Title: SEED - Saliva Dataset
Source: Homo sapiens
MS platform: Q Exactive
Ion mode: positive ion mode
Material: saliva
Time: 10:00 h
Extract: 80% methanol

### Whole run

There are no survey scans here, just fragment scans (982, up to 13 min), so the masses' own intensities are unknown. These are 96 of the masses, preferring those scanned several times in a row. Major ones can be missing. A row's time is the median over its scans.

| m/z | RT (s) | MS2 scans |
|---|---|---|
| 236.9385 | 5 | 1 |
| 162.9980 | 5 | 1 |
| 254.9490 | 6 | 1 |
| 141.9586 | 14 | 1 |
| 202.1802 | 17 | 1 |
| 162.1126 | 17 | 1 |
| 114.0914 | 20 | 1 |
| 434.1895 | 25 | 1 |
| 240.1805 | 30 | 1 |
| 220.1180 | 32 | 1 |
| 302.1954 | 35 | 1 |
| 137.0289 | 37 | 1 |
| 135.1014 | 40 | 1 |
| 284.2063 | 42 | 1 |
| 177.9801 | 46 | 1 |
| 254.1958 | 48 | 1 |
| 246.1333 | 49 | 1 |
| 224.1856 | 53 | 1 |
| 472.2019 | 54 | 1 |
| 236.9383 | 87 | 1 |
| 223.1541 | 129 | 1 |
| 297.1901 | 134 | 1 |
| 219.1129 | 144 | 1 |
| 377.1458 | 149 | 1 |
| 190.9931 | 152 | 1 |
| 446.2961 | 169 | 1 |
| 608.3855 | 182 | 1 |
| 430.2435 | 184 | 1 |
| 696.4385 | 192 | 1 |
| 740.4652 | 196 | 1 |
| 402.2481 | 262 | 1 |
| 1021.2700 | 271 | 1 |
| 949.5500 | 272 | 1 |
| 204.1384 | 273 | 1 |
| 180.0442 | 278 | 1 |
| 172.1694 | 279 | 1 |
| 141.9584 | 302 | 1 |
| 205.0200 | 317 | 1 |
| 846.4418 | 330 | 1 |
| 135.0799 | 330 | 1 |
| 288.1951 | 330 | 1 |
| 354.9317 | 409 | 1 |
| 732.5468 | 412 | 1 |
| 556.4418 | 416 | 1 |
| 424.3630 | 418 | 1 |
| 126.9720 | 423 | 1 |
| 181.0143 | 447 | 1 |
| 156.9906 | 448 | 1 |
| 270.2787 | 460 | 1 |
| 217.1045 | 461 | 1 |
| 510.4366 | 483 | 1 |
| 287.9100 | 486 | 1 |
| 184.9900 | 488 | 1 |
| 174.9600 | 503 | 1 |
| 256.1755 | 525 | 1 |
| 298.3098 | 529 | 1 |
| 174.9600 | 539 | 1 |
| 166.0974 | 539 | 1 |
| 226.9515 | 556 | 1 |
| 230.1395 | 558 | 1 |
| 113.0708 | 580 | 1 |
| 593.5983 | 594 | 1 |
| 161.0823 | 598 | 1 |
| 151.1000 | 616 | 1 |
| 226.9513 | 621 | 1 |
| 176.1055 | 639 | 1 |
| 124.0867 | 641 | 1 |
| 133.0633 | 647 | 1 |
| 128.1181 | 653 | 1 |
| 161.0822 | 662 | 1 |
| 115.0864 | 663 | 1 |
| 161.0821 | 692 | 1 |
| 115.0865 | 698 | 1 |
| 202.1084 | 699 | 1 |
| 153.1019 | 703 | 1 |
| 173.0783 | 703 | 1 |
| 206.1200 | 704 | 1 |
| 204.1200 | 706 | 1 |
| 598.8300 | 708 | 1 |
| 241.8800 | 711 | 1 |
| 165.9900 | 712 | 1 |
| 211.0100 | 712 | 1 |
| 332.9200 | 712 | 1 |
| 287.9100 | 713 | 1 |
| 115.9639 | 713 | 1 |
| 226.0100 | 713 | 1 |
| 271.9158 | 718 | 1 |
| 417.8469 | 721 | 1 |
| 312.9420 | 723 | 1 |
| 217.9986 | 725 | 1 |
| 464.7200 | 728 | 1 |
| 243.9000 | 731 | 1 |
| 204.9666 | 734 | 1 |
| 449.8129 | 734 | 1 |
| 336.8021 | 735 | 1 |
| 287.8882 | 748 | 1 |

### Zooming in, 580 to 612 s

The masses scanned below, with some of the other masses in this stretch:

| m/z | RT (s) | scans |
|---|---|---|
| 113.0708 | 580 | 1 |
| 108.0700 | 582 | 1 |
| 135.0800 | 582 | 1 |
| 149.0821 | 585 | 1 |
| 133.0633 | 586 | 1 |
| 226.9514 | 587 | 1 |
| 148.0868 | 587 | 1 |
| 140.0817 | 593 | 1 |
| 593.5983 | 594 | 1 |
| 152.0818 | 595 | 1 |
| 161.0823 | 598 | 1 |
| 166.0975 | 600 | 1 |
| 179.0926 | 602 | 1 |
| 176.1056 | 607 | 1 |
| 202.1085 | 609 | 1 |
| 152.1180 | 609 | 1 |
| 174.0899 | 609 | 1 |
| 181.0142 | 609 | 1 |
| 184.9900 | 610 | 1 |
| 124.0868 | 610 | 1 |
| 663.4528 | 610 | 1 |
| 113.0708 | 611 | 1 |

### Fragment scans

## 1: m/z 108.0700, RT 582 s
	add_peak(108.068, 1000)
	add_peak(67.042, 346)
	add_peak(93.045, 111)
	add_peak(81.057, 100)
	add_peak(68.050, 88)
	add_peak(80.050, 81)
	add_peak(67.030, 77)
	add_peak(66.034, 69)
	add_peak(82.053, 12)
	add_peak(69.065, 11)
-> Low-mass fragments fit 93.045 C5H5N2+, 80.050 C5H6N+, 68.050 C4H6N+, 67.030 C3H3N2+, 66.034 C4H4N+. No confident formula. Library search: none.

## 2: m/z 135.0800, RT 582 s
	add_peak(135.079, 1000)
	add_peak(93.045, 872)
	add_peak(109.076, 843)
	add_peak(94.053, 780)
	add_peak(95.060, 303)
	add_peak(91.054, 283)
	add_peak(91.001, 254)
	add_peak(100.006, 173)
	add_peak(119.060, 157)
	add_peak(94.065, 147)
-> Low-mass fragments fit 119.060 C7H7N2+, 95.060 C5H7N2+, 94.065 C6H8N+, 93.045 C5H5N2+, 91.054 C7H7+. No confident formula. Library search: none.

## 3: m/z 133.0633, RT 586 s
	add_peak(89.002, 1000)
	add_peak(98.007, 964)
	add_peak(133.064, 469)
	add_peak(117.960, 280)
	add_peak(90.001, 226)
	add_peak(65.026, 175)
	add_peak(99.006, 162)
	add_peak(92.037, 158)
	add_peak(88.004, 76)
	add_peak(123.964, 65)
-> No confident formula. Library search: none.

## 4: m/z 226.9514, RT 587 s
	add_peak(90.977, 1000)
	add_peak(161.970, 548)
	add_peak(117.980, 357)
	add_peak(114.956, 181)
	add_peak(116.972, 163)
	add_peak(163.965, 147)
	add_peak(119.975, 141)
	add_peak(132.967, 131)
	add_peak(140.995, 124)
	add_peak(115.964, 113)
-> Likely salt cluster ion.

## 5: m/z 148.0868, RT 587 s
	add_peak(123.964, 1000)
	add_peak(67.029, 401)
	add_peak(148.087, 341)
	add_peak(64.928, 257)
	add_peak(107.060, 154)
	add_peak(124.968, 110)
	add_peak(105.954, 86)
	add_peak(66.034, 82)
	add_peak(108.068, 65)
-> Best ion formula, uncertain: C8H10N3+. Much of the strong signal is not assigned to this ion.

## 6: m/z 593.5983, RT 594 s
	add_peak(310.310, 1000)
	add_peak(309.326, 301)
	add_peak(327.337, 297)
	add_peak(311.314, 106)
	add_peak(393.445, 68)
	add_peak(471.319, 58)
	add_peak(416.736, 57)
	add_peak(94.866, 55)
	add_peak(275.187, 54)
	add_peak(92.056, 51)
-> Assigned ions: 327.337 C20H43N2O+, 310.310 C20H40NO+, 309.326 C20H41N2+. Likely CCCCCCCCCCCCCCCCCC(=O)NCCNC(=O)CCCCCCCCCCCCCCCCC or a close isomer (C38H76N2O2, [M+H]+).

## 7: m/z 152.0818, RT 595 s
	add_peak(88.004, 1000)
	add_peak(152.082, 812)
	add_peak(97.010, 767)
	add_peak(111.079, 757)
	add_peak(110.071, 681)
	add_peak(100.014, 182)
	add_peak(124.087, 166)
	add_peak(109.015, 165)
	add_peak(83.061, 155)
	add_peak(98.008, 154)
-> Losses from the precursor: CO to 124.087, C2H2O to 110.071. Ion formula C7H10N3O+; adduct and structure open. A better scan would help confirm this.

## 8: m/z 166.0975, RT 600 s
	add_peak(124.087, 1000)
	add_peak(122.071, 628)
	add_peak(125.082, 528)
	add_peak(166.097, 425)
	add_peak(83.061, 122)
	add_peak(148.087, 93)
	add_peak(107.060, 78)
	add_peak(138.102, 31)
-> Losses from the precursor: C2H2O to 124.087. Likely formula C8H11N3O ([M+H]+, ion C8H12N3O+).
Structure candidates for C8H11N3O [M+H]+, most likely first:
N-[(2-methylpyrimidin-4-yl)methyl]acetamide, CC(=O)NCc1ccnc(C)n1 (0.05)
CC(=O)Cc1cnc(C)nc1N (in silico) (0.05)
Cc1ncc(CCC=O)c(N)n1 (in silico) (0.03)
not listed (0.87)

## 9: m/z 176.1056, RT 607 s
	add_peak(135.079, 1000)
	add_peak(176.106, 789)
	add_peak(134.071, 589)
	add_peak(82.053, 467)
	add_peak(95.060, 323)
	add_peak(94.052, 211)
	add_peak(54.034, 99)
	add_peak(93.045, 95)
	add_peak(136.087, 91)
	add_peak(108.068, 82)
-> Low-mass fragments fit 136.087 C7H10N3+, 134.071 C7H8N3+, 54.034 C3H4N+. No confident formula. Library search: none.

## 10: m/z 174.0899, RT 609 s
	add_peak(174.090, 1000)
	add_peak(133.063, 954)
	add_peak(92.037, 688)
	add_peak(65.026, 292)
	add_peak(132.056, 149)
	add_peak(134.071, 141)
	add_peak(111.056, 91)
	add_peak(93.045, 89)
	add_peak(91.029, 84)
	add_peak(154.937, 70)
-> Low-mass fragments fit 134.071 C7H8N3+, 132.056 C7H6N3+, 111.056 C5H7N2O+. No confident formula. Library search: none.

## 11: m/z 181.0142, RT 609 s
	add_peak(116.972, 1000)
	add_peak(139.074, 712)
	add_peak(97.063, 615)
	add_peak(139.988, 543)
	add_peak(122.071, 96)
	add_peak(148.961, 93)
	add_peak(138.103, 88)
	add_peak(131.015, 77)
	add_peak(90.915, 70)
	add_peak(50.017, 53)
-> Reads as nickel adduct ion (NiC6H9N3+).

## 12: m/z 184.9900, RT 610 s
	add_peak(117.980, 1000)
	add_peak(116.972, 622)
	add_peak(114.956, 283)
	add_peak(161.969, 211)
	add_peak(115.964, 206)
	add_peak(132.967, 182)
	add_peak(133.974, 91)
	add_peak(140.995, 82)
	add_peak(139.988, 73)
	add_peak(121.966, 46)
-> Likely inorganic or metal-containing ion.

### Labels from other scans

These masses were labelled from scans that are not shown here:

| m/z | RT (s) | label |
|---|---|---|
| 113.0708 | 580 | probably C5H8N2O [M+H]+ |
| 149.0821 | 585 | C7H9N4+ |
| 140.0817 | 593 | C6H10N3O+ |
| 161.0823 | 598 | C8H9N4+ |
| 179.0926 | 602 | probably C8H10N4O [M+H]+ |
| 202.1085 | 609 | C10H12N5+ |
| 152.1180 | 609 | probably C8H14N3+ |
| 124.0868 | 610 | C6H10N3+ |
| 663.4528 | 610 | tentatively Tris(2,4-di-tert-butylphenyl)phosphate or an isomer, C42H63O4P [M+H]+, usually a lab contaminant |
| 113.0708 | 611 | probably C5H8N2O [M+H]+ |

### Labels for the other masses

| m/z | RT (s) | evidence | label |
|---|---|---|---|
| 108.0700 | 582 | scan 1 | unknown |
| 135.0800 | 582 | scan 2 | unknown |
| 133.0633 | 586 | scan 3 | unknown |
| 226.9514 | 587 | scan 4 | probably a salt cluster ion |
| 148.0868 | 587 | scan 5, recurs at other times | tentatively C8H10N3+ (the spectrum may be mixed) (perhaps background, or a peak's tail) |
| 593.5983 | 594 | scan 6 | likely CCCCCCCCCCCCCCCCCC(=O)NCCNC(=O)CCCCCCCCCCCCCCCCC or an isomer, C38H76N2O2 [M+H]+, usually a lab contaminant |
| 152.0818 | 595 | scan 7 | probably C7H10N3O+ |
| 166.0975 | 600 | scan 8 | probably C8H11N3O [M+H]+ |
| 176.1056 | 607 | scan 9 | unknown |
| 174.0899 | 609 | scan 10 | unknown |
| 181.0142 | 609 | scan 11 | probably a nickel adduct ion |
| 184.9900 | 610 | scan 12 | probably an inorganic or metal-containing ion |